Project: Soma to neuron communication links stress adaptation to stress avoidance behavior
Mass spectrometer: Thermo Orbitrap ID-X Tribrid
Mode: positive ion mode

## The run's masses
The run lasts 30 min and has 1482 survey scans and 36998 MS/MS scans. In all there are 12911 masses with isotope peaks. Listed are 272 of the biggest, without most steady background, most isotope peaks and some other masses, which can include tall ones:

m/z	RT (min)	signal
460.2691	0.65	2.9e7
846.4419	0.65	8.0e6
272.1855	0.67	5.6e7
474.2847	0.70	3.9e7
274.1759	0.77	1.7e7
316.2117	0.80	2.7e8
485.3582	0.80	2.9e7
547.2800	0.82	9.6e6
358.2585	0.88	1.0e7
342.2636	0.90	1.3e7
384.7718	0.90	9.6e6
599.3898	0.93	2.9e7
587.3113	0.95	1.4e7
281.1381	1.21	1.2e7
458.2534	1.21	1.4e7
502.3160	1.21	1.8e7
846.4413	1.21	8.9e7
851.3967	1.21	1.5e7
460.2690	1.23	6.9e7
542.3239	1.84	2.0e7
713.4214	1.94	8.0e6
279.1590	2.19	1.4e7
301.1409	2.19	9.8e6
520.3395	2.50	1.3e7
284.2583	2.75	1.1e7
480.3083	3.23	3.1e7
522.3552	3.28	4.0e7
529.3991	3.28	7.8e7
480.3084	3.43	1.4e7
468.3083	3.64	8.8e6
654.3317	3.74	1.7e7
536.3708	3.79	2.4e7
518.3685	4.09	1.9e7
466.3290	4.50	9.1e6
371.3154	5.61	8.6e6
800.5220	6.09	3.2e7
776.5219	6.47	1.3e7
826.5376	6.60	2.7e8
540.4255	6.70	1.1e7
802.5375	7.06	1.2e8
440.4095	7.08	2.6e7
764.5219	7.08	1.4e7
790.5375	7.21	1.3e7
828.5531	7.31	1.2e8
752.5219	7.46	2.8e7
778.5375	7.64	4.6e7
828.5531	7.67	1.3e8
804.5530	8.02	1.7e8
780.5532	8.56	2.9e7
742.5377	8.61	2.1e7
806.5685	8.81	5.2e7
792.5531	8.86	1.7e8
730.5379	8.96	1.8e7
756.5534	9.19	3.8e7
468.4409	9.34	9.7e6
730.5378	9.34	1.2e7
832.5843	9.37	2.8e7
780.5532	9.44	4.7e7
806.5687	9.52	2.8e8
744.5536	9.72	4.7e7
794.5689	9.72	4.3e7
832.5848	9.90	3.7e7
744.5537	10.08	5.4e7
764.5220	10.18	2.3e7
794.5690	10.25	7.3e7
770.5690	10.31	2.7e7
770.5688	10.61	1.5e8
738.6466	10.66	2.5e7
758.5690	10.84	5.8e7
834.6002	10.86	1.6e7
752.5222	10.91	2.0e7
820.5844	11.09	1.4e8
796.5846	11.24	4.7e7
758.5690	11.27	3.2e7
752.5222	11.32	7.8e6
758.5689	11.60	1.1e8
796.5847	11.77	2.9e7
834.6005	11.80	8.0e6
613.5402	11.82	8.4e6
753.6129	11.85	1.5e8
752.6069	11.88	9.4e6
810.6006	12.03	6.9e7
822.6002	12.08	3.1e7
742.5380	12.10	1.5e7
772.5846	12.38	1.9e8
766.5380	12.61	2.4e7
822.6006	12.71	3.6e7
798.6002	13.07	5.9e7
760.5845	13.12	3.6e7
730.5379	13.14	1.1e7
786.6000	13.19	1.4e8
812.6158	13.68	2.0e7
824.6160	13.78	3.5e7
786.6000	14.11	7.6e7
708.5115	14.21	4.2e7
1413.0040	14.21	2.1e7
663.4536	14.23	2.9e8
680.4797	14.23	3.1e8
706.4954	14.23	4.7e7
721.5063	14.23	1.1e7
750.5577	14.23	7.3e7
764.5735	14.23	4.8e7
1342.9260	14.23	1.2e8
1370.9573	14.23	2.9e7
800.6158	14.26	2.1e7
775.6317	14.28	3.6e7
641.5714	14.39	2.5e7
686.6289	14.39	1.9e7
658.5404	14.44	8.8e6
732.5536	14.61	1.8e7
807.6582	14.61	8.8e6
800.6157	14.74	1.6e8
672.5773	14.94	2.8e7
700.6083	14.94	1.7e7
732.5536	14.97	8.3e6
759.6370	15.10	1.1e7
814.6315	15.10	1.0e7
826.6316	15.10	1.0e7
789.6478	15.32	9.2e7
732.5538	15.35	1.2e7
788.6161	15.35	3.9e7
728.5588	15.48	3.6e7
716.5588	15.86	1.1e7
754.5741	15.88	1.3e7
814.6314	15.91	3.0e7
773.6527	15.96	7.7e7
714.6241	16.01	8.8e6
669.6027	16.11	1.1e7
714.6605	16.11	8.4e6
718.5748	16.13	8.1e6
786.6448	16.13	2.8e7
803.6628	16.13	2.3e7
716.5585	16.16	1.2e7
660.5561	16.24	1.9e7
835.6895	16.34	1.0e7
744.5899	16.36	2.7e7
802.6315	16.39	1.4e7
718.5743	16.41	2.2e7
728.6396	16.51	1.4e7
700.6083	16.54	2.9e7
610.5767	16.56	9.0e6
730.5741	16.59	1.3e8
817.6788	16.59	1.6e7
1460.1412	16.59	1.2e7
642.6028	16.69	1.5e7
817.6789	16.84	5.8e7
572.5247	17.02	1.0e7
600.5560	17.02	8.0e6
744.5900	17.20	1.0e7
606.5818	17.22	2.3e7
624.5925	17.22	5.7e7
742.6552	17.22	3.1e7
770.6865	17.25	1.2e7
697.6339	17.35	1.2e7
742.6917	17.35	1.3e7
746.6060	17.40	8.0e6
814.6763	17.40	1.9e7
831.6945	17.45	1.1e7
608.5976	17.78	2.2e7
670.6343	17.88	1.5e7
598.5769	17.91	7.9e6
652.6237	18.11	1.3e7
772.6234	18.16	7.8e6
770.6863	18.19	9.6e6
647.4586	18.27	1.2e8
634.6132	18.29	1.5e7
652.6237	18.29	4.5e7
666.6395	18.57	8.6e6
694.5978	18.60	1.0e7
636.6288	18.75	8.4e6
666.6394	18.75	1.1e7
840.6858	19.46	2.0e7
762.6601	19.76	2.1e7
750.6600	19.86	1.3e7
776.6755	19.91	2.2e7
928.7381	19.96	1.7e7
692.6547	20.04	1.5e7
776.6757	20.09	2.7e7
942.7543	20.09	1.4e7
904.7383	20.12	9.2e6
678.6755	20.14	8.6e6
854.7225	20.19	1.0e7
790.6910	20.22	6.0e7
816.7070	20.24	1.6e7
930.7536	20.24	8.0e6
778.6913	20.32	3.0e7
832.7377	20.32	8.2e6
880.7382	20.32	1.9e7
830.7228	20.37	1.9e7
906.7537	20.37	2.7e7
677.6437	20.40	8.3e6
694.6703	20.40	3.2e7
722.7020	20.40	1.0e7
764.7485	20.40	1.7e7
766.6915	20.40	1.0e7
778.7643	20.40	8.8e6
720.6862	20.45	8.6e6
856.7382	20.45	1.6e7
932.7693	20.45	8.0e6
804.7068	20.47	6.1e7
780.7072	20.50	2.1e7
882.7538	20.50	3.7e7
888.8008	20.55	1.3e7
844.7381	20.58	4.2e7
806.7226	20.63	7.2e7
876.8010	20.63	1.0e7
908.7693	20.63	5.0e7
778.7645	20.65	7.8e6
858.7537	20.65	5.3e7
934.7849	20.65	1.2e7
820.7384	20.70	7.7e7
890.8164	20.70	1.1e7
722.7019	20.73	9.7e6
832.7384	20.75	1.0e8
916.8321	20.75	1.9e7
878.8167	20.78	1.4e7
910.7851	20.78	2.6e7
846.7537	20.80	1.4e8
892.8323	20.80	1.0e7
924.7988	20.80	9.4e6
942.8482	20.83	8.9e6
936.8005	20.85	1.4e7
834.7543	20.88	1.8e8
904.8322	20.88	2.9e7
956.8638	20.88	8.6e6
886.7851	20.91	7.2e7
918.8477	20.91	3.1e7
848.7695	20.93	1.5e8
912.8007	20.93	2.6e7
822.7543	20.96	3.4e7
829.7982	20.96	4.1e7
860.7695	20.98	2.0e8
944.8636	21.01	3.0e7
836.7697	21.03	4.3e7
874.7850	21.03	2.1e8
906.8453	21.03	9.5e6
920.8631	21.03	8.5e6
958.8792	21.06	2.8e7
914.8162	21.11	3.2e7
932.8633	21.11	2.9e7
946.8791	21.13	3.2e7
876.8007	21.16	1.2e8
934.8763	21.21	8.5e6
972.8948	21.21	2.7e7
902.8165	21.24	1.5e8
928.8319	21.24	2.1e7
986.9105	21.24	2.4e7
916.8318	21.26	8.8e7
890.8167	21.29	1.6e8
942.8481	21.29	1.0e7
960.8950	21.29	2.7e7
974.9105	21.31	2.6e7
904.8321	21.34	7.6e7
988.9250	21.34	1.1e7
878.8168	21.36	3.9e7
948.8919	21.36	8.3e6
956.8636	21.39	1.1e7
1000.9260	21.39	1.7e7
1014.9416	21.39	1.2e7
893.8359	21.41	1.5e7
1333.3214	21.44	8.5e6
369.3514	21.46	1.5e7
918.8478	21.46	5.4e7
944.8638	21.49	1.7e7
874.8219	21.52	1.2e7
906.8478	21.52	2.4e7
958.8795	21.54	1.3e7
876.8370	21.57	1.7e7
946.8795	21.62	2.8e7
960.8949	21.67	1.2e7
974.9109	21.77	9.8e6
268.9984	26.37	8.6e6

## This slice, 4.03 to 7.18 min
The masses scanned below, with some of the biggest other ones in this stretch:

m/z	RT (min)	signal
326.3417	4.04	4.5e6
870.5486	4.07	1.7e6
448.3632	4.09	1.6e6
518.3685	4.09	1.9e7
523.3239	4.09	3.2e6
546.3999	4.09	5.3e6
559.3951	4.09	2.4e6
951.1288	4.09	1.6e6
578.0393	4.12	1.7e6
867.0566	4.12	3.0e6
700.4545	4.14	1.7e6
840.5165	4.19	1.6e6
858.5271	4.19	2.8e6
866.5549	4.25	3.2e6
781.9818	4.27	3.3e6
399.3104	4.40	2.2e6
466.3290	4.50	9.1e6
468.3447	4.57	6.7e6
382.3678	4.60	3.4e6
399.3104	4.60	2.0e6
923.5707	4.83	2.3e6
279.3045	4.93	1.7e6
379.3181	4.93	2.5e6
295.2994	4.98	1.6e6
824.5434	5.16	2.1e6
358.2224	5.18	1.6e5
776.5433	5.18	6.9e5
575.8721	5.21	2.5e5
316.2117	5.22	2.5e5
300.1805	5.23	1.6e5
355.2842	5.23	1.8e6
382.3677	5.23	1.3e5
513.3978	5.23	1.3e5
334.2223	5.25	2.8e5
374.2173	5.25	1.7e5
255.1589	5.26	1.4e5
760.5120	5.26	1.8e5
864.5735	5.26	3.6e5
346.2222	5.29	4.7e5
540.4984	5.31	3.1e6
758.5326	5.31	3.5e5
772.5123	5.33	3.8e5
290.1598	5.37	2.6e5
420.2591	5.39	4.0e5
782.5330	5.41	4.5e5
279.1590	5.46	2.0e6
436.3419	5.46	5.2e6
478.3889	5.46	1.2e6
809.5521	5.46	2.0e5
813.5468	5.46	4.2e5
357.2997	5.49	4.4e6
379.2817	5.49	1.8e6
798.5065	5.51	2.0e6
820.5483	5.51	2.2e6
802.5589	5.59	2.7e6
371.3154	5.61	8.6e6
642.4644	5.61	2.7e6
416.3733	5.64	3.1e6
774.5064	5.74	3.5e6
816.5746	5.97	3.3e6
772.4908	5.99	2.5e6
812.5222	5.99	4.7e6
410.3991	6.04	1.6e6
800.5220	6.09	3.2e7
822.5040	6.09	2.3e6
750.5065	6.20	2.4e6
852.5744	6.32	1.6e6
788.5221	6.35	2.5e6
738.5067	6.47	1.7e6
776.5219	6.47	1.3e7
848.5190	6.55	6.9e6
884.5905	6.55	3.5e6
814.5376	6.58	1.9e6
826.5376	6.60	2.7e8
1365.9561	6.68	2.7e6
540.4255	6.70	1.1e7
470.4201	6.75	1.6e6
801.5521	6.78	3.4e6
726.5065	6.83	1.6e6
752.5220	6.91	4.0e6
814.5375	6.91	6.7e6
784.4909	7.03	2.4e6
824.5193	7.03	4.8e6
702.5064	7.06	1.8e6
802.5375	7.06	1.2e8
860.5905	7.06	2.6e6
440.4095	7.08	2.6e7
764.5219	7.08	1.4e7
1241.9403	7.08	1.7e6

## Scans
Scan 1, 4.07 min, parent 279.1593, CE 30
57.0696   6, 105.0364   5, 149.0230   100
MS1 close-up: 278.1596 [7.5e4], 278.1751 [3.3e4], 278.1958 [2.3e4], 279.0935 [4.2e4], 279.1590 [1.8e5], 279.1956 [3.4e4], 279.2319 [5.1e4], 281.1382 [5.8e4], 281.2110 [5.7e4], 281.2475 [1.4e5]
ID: Tentative composition C16H23O4+. (p = 0.89).
Chance of each structure for C16H22O4 [M+H]+: Dibutyl phthalate, CCCCOC(=O)c1ccccc1C(=O)OCCCC (0.32) | Diisobutyl phthalate, CC(C)COC(=O)c1ccccc1C(=O)OCC(C)C (0.10) | Octyl hydrogen phthalate, CCCCCCCCOC(=O)c1ccccc1C(=O)O (0.07) | something else (0.51)
Fragment ions: 57.0696 = C4H9+ | 149.0230 = C8H5O3+

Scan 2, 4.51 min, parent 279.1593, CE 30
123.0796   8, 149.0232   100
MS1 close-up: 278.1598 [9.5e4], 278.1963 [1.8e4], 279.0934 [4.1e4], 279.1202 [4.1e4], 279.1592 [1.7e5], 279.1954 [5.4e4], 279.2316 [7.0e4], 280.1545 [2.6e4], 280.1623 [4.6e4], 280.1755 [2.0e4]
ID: C16H23O4+; most likely C16H22O4 as [M+H]+. No structure assigned. This scan alone may not settle the call. (p = 0.71) The spectrum may be mixed.
Chance of each structure for C16H22O4 [M+H]+: Dibutyl phthalate, CCCCOC(=O)c1ccccc1C(=O)OCCCC (0.29) | Diisobutyl phthalate, CC(C)COC(=O)c1ccccc1C(=O)OCC(C)C (0.14) | Octyl hydrogen phthalate, CCCCCCCCOC(=O)c1ccccc1C(=O)O (0.03) | something else (0.54)
Fragment ions: 123.0796 = C8H11O+ | 149.0232 = C8H5O3+

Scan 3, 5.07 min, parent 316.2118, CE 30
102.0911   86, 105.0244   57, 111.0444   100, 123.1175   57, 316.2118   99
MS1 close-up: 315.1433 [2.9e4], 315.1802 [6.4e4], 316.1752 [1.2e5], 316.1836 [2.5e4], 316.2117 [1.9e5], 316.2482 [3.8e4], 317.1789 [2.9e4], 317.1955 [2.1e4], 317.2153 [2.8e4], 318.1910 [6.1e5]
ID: Ion formula C16H30NO5+; adduct and structure open. (p = 0.95).
Fragment ions: 102.0911 = C5H12NO+ | 111.0444 = C6H7O2+ | 123.1175 = C9H15+ | 316.2118 = C16H30NO5+ precursor

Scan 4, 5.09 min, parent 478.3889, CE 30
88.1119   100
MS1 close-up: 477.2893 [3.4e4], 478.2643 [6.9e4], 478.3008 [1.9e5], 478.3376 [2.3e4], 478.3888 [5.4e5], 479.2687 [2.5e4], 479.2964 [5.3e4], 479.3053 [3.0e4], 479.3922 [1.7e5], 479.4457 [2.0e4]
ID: Ion formula C29H52NO4+; adduct and structure open. (p = 0.92).
Fragment ions: 88.1119 = C5H14N+

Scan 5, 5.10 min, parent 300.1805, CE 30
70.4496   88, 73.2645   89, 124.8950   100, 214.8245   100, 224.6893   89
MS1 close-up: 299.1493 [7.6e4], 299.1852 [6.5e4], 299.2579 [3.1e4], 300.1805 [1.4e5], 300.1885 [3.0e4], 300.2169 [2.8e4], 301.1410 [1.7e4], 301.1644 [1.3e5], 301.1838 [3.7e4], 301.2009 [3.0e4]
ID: Tentative composition C15H26NO5+. This scan alone may not settle the call. Much of the strong signal is not assigned to this ion.

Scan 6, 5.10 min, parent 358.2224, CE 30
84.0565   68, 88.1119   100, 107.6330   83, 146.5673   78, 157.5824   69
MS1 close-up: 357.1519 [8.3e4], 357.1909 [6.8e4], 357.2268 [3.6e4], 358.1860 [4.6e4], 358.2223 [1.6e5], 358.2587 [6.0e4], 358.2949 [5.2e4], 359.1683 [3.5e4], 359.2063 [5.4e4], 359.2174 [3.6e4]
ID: Tentative composition C18H32NO6+. This scan alone may not settle the call. Much of the strong signal is not assigned to this ion.

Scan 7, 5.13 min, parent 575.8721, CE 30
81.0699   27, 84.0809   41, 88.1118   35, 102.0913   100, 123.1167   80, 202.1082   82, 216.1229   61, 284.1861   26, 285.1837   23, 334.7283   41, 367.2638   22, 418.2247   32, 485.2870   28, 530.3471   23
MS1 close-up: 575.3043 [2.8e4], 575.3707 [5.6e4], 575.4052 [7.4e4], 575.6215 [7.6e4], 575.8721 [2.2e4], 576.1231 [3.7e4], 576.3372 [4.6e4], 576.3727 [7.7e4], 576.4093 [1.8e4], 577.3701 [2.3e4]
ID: By mass alone: 123.1167 C9H15+, 102.0913 C5H12NO+, 88.1118 C5H14N+, 84.0809 C5H10N+, 81.0699 C6H9+. Possible markers: 84.0809 (lysine or pipecolate immonium). The spectrum may be mixed.

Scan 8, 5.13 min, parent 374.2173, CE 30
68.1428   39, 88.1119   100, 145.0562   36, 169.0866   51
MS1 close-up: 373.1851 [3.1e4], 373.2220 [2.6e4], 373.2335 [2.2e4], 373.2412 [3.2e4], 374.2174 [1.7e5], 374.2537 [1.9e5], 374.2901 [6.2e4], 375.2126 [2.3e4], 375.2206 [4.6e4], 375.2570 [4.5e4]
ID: Tentative composition C18H32NO7+. This scan alone may not settle the call. (p = 0.74) The spectrum may be mixed.
Fragment ions: 88.1119 = C5H14N+ | 169.0866 = C9H13O3+

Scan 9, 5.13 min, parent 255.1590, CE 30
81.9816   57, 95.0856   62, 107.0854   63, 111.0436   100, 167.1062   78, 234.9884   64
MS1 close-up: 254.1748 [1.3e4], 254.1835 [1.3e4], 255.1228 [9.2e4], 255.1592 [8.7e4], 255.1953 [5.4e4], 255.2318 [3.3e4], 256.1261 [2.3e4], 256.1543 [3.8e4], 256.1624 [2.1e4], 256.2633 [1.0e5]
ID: Tentative composition C14H23O4+. (p = 0.59) The spectrum may be mixed.
Chance of each structure for C14H22O4 [M+H]+: diethyl 2-(5-methylhexa-3,4-dien-2-yl)propanedioate, CCOC(=O)C(C(=O)OCC)C(C)C=C=C(C)C (0.09) | COC1CC(OCC2C=CCCC2)C2COC1O2 (0.03) | something else (0.88)
Fragment ions: 95.0856 = C7H11+ | 107.0854 = C8H11+ | 111.0436 = C6H7O2+ | 167.1062 = C10H15O2+ (loss of C4H8O2)

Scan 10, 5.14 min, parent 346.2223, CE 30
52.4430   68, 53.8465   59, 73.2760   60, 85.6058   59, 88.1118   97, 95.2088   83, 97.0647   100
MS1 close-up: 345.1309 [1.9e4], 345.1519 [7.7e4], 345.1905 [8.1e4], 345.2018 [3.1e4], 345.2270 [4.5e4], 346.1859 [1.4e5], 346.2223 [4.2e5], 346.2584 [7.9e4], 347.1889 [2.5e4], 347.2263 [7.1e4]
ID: Tentative composition C17H32NO6+. Much of the strong signal is not assigned to this ion.

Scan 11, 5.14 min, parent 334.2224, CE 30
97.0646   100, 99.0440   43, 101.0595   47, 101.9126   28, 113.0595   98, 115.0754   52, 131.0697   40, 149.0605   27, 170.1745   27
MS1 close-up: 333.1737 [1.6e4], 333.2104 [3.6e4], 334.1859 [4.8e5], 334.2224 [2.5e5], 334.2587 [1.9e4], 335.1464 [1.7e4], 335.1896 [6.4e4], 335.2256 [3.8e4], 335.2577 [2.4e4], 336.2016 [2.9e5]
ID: Ion formula C16H32NO6+; adduct and structure open. (p = 0.95).
Fragment ions: 97.0646 = C6H9O+ | 99.0440 = C5H7O2+ | 101.0595 = C5H9O2+ | 113.0595 = C6H9O2+ | 115.0754 = C6H11O2+ | 131.0697 = C6H11O3+

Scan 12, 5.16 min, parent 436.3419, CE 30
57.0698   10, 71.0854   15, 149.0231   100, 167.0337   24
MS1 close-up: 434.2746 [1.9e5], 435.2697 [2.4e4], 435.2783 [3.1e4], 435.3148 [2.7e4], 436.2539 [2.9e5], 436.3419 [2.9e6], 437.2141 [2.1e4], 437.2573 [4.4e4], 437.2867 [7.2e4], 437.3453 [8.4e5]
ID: C26H46NO4+; most likely C26H42O4 as [M+NH4]+. No structure assigned. (p = 0.97).
Fragment ions: 57.0698 = C4H9+ | 71.0854 = C5H11+ | 149.0231 = C8H5O3+ | 167.0337 = C8H7O4+

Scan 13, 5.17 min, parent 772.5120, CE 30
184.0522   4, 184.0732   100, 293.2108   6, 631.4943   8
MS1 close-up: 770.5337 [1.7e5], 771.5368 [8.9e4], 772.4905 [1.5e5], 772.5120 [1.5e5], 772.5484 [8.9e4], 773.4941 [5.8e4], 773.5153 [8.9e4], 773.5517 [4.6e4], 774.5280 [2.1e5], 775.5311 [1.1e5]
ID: Ion formula C41H75NO10P+; adduct and structure open. (p = 0.99).
Fragment ions: 184.0732 = C5H15NO4P+ | 293.2108 = C18H29O3+

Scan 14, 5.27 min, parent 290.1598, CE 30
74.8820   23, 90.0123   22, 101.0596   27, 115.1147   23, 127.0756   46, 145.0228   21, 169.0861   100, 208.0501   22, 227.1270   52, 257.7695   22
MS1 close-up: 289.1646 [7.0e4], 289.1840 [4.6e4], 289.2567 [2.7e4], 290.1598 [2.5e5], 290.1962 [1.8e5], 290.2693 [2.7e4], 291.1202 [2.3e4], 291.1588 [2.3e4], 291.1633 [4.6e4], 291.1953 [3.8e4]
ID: Ion formula C13H24NO6+; adduct and structure open. (p = 0.95).
Fragment ions: 101.0596 = C5H9O2+ | 127.0756 = C7H11O2+ | 169.0861 = C9H13O3+ | 227.1270 = C12H19O4+ (loss of CH5NO2)

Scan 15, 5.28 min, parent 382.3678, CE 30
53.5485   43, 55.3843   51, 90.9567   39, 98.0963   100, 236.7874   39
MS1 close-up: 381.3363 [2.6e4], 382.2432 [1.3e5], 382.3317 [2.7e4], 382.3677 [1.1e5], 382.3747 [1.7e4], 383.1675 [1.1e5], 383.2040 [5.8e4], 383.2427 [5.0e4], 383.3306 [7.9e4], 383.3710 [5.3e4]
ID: Ion formula C24H48NO2+; adduct and structure open. Much of the strong signal is not assigned to this ion. The spectrum may be mixed.

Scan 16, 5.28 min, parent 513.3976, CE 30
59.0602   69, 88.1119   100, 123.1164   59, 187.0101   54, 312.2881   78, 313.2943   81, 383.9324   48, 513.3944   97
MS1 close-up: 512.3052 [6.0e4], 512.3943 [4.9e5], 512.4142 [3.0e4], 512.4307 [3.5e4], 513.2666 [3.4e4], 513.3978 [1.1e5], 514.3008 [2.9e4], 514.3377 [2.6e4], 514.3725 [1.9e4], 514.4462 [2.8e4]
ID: Tentative composition C29H54NO6+. What was isolated is the M+1 isotope of that ion.

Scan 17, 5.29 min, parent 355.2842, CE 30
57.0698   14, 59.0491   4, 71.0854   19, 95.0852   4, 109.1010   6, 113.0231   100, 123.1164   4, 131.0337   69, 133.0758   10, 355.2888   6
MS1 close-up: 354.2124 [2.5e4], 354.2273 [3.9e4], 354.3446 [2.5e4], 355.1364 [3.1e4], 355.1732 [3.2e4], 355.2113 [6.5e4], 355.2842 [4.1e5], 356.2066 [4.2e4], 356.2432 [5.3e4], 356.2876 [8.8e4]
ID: C21H39O4+; most likely C21H38O4 as [M+H]+. No structure assigned. (p = 0.95). Class: Fatty Acyls.
Fragment ions: 57.0698 = C4H9+ | 59.0491 = C3H7O+ | 71.0854 = C5H11+ | 95.0852 = C7H11+ | 109.1010 = C8H13+ | 113.0231 = C5H5O3+ | 123.1164 = C9H15+ | 131.0337 = C5H7O4+

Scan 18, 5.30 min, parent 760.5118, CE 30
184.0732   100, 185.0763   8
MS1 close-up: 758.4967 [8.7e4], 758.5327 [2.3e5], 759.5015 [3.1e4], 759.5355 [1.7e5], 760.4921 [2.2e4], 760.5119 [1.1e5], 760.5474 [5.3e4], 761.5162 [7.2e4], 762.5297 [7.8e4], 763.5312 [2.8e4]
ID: A weak lead: PS 34:2, C40H74NO10P, [M+H]+. (p = 0.65).
Fragment ions: 184.0732 = C5H15NO4P+

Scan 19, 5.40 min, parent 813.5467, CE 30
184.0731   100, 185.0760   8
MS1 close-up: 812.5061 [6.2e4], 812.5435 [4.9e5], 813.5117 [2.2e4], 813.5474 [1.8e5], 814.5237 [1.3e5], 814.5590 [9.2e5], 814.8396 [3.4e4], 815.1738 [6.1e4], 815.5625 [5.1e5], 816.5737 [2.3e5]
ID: Ion formula C44H79NO10P+; adduct and structure open. (p = 0.95) Class: Glycerophospholipids. What was isolated is the M+1 isotope of that ion.

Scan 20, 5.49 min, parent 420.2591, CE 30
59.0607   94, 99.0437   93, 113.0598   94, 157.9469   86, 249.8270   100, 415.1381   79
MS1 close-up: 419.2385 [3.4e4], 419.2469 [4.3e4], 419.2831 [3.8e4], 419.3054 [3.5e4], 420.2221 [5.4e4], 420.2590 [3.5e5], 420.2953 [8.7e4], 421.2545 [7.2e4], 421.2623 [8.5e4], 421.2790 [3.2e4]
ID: Ion formula C20H38NO8+; adduct and structure open. This scan alone may not settle the call. Much of the strong signal is not assigned to this ion.

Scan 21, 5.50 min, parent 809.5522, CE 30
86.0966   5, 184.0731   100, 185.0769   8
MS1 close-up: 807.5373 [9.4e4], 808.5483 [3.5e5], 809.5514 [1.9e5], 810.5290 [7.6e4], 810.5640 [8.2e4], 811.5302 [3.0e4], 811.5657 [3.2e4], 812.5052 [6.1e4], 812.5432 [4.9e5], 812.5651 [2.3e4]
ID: Tentative composition C45H79NO9P+.

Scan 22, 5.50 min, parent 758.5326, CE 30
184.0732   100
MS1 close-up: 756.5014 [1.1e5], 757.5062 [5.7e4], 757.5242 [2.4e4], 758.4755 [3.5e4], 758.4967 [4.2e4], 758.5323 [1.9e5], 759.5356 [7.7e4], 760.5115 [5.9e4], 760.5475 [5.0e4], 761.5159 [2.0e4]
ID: Tentative composition C41H77NO9P+.
Fragment ions: 184.0732 = C5H15NO4P+

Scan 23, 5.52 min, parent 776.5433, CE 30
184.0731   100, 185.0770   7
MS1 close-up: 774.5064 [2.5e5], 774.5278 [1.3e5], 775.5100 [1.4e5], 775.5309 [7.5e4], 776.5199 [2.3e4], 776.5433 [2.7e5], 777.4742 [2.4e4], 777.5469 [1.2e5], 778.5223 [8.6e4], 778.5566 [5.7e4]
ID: A weak lead: PS 35:1, C41H78NO10P, [M+H]+. (p = 0.68).
Fragment ions: 184.0731 = C5H15NO4P+

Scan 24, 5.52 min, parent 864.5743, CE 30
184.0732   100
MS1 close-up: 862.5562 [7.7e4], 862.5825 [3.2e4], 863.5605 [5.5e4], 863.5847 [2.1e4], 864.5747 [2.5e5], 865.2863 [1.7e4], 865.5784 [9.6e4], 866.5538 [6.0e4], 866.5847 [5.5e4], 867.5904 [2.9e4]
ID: Tentative composition C48H83NO10P+. This scan alone may not settle the call. (p = 0.83).
Fragment ions: 184.0732 = C5H15NO4P+

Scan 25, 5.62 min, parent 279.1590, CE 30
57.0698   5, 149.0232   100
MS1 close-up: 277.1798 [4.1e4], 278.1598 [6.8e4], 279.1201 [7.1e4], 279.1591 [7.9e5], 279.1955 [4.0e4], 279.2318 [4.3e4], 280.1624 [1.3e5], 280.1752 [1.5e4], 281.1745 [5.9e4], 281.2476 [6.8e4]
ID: Tentatively MEHP, CCCCC(CC)COC(=O)c1ccccc1C(=O)O (C16H22O4, [M+H]+). (p = 0.66).
Chance of each structure for C16H22O4 [M+H]+: MEHP, CCCCC(CC)COC(=O)c1ccccc1C(=O)O (0.66) | Octyl hydrogen phthalate, CCCCCCCCOC(=O)c1ccccc1C(=O)O (0.04) | something else (0.30)
Fragment ions: 57.0698 = C4H9+ | 149.0232 = C8H5O3+

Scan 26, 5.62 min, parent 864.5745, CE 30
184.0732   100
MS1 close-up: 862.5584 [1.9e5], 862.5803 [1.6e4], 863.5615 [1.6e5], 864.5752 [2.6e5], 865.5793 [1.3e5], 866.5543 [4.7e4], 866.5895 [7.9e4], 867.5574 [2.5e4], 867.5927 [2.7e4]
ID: Tentatively CCCCCC=CCC(O)C=CC=CCC=CCCCC(=O)OC(COC(=O)CCCCCCCCCCc1oc(CCC)c(C)c1C)COP(=O)([O-])OCC[N+](C)(C)C or a related isomer (C48H82NO10P, [M+H]+). (p = 0.51).
Fragment ions: 184.0732 = C5H15NO4P+

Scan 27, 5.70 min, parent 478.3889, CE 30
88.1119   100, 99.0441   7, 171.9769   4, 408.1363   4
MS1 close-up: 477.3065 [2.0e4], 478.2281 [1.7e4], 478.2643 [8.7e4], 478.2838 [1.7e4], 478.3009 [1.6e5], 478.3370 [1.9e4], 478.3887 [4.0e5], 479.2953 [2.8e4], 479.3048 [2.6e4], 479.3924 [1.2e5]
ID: Ion formula C29H52NO4+; adduct and structure open. (p = 0.91).
Fragment ions: 88.1119 = C5H14N+ | 99.0441 = C5H7O2+

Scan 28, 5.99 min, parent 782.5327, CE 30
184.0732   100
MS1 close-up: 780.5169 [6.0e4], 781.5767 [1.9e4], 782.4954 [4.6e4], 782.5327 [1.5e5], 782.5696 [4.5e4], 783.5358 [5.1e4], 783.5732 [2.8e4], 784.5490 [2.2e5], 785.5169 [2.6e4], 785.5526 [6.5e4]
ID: Tentative composition C43H77NO9P+.
Fragment ions: 184.0732 = C5H15NO4P+

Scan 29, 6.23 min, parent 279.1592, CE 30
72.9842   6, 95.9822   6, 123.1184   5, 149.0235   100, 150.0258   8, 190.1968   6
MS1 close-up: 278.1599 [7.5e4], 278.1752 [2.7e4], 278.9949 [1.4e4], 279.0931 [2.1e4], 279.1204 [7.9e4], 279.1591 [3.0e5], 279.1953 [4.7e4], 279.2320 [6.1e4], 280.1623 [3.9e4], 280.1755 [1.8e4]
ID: Ion formula C16H23O4+; adduct and structure open. (p = 0.98). Class: Benzene and substituted derivatives. This scan alone may not settle the call.
Chance of each structure for C16H22O4 [M+H]+: Dibutyl phthalate, CCCCOC(=O)c1ccccc1C(=O)OCCCC (0.23) | Diisobutyl phthalate, CC(C)COC(=O)c1ccccc1C(=O)OCC(C)C (0.09) | Octyl hydrogen phthalate, CCCCCCCCOC(=O)c1ccccc1C(=O)O (0.07) | 2-(2-methylheptoxycarbonyl)benzoic acid, CCCCCC(C)COC(=O)c1ccccc1C(=O)O (0.03) | something else (0.58)
Fragment ions: 149.0235 = C8H5O3+

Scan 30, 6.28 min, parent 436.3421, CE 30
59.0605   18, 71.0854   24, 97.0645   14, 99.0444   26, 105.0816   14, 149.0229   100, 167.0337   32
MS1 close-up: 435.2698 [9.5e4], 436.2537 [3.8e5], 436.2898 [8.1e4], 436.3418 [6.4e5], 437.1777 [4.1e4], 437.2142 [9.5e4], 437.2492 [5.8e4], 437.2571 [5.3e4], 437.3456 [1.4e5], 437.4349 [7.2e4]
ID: C26H46NO4+; most likely C26H42O4 as [M+NH4]+. No structure assigned. (p = 0.94).
Fragment ions: 71.0854 = C5H11+ | 97.0645 = C6H9O+ | 99.0444 = C5H7O2+ | 149.0229 = C8H5O3+ | 167.0337 = C8H7O4+

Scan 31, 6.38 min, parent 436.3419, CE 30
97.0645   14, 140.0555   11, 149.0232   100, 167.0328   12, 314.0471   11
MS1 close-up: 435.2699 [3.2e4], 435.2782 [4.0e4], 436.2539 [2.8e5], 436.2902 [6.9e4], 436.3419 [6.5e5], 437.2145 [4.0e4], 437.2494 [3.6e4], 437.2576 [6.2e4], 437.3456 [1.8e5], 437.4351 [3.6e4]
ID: Ion formula C26H46NO4+; adduct and structure open. (p = 0.98). Class: Benzene and substituted derivatives.
Chance of each structure for C26H42O4 [M+NH4]+: Dinonyl phthalate, CCCCCCCCCOC(=O)c1ccccc1C(=O)OCCCCCCCCC (0.09) | 2-octadecoxycarbonylbenzoic acid, CCCCCCCCCCCCCCCCCCOC(=O)c1ccccc1C(=O)O (0.04) | bis(2-ethylheptyl) benzene-1,2-dicarboxylate, CCCCCC(CC)COC(=O)c1ccccc1C(=O)OCC(CC)CCCCC (0.03) | something else (0.84)
Fragment ions: 97.0645 = C6H9O+ | 149.0232 = C8H5O3+ | 167.0328 = C8H7O4+

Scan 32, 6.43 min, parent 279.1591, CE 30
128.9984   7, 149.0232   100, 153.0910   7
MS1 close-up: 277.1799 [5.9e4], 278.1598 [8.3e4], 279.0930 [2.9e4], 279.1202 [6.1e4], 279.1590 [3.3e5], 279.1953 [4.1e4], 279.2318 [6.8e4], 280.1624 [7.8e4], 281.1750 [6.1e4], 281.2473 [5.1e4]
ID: Ion formula C16H23O4+; adduct and structure open. (p = 0.99).
Chance of each structure for C16H22O4 [M+H]+: Dibutyl phthalate, CCCCOC(=O)c1ccccc1C(=O)OCCCC (0.26) | Diisobutyl phthalate, CC(C)COC(=O)c1ccccc1C(=O)OCC(C)C (0.06) | Octyl hydrogen phthalate, CCCCCCCCOC(=O)c1ccccc1C(=O)O (0.05) | something else (0.63)
Fragment ions: 149.0232 = C8H5O3+ | 153.0910 = C9H13O2+

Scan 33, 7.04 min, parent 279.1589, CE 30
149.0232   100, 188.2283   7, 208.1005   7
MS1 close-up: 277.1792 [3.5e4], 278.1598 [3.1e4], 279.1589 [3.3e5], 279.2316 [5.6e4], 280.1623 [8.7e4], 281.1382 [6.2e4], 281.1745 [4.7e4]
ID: Ion formula C16H23O4+; adduct and structure open. (p = 1.00).
Chance of each structure for C16H22O4 [M+H]+: Dibutyl phthalate, CCCCOC(=O)c1ccccc1C(=O)OCCCC (0.26) | Diisobutyl phthalate, CC(C)COC(=O)c1ccccc1C(=O)OCC(C)C (0.07) | Octyl hydrogen phthalate, CCCCCCCCOC(=O)c1ccccc1C(=O)O (0.06) | something else (0.61)
Fragment ions: 149.0232 = C8H5O3+

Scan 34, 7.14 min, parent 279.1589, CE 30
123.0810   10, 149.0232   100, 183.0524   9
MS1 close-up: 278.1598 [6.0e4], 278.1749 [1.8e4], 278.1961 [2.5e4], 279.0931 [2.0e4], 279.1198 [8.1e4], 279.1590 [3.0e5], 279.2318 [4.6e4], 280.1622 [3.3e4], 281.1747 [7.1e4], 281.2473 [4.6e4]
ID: Ion formula C16H23O4+; adduct and structure open. (p = 0.92).
Chance of each structure for C16H22O4 [M+H]+: Dibutyl phthalate, CCCCOC(=O)c1ccccc1C(=O)OCCCC (0.26) | Diisobutyl phthalate, CC(C)COC(=O)c1ccccc1C(=O)OCC(C)C (0.04) | Octyl hydrogen phthalate, CCCCCCCCOC(=O)c1ccccc1C(=O)O (0.04) | MEHP, CCCCC(CC)COC(=O)c1ccccc1C(=O)O (0.03) | something else (0.63)
Fragment ions: 123.0810 = C8H11O+ | 149.0232 = C8H5O3+

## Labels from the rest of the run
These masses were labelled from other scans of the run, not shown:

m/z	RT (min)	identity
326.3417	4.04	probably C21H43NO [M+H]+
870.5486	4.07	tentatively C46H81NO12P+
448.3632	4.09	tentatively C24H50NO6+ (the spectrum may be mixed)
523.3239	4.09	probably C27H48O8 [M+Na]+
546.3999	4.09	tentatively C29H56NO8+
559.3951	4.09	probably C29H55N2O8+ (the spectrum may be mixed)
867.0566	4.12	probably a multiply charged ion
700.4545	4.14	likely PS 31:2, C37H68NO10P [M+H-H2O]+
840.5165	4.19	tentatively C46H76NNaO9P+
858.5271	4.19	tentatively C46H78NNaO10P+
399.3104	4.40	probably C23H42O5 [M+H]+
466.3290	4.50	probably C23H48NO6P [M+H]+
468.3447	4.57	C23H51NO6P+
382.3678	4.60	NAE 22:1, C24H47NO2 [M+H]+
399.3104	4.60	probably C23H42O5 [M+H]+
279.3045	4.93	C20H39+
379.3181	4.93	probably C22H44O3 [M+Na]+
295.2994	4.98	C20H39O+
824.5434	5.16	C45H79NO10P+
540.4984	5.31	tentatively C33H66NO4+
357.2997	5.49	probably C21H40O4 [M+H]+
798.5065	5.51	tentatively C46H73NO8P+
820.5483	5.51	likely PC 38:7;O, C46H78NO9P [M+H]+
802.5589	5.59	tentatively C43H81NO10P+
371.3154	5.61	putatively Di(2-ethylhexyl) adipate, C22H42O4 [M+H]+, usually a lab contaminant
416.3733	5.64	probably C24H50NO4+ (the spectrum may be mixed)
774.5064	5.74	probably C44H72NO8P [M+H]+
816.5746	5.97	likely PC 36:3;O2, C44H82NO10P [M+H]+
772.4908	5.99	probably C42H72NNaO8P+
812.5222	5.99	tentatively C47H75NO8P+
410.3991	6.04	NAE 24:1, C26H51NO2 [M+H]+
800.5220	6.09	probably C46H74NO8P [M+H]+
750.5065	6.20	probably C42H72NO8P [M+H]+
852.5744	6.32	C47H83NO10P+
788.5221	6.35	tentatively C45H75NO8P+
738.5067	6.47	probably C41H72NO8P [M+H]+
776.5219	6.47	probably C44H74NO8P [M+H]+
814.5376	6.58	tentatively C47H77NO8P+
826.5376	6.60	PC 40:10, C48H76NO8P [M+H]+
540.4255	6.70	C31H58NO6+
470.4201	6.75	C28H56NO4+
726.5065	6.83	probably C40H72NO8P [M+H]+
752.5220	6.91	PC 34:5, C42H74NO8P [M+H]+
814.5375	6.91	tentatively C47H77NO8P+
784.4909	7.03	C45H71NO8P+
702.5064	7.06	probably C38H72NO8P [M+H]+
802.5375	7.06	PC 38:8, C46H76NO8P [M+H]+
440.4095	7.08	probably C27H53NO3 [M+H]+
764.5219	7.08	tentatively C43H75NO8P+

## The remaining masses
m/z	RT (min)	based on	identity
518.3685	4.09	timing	probably [M+NH4]+ of the molecule that gives 523.3239 (C27H48O8)
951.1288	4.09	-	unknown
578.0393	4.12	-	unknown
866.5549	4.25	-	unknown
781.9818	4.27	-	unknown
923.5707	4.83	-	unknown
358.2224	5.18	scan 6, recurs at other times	tentatively C18H32NO6+ (the spectrum may be mixed) (perhaps background, or a peak's tail)
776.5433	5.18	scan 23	tentatively PS 35:1, C41H78NO10P [M+H]+
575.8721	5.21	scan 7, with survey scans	probably an isotope peak of 575.3703
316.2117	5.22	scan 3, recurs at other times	C16H30NO5+ (perhaps background, or a peak's tail)
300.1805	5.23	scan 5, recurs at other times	tentatively C15H26NO5+ (the spectrum may be mixed) (perhaps background, or a peak's tail)
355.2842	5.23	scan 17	probably C21H38O4 [M+H]+
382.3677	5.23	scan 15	probably C24H48NO2+ (the spectrum may be mixed)
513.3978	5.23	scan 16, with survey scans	probably an isotope peak of 512.3943
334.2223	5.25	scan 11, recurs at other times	C16H32NO6+ (perhaps background, or a peak's tail)
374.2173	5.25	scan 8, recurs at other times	tentatively C18H32NO7+ (the spectrum may be mixed) (perhaps background, or a peak's tail)
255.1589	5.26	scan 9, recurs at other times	tentatively C14H23O4+ (the spectrum may be mixed) (perhaps background, or a peak's tail)
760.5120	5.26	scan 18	tentatively PS 34:2, C40H74NO10P [M+H]+
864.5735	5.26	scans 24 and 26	tentatively CCCCCC=CCC(O)C=CC=CCC=CCCCC(=O)OC(COC(=O)CCCCCCCCCCc1oc(CCC)c(C)c1C)COP(=O)([O-])OCC[N+](C)(C)C or an isomer, C48H82NO10P [M+H]+
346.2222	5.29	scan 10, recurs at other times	tentatively C17H32NO6+ (the spectrum may be mixed) (perhaps background, or a peak's tail)
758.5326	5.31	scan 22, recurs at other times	tentatively C41H77NO9P+ (perhaps background, or a peak's tail)
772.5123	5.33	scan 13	C41H75NO10P+
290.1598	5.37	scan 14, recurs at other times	C13H24NO6+ (perhaps background, or a peak's tail)
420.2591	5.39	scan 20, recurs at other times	probably C20H38NO8+ (the spectrum may be mixed) (perhaps background, or a peak's tail)
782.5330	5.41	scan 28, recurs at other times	tentatively C43H77NO9P+ (perhaps background, or a peak's tail)
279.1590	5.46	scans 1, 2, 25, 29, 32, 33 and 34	tentatively MEHP, C16H22O4 [M+H]+, usually a lab contaminant
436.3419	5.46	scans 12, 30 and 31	probably C26H42O4 [M+NH4]+
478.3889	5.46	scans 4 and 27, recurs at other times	C29H52NO4+ (perhaps background, or a peak's tail)
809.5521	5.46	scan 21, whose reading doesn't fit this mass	unknown
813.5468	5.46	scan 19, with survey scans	probably an isotope peak of 812.5435
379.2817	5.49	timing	probably [M+Na]+ of the molecule that gives 357.2997 (C21H40O4)
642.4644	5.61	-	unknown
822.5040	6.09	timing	probably [M+Na]+ of the molecule that gives 800.5220 (C46H74NO8P)
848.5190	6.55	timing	probably [M+Na]+ of the molecule that gives 826.5376 (PC 40:10)
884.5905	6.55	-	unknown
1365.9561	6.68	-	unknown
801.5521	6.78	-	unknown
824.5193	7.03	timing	probably [M+Na]+ of the molecule that gives 802.5375 (PC 38:8)
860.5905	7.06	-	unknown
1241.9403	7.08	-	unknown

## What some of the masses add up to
- At 4.09 min, 2 masses probably come from one molecule, C27H48O8: 523.3239 [M+Na]+ and 518.3685 [M+NH4]+.
- At 5.49 min, 2 masses probably come from one molecule, C21H40O4: 357.2997 [M+H]+ and 379.2817 [M+Na]+.
- At 6.09 min, 2 masses probably come from one molecule, C46H74NO8P: 800.5220 [M+H]+ and 822.5040 [M+Na]+.
- At 6.60 min, 2 masses probably come from one molecule, PC 40:10 (C48H76NO8P): 826.5376 [M+H]+ and 848.5190 [M+Na]+.
- At 7.06 min, 2 masses probably come from one molecule, PC 38:8 (C46H76NO8P): 802.5375 [M+H]+ and 824.5193 [M+Na]+.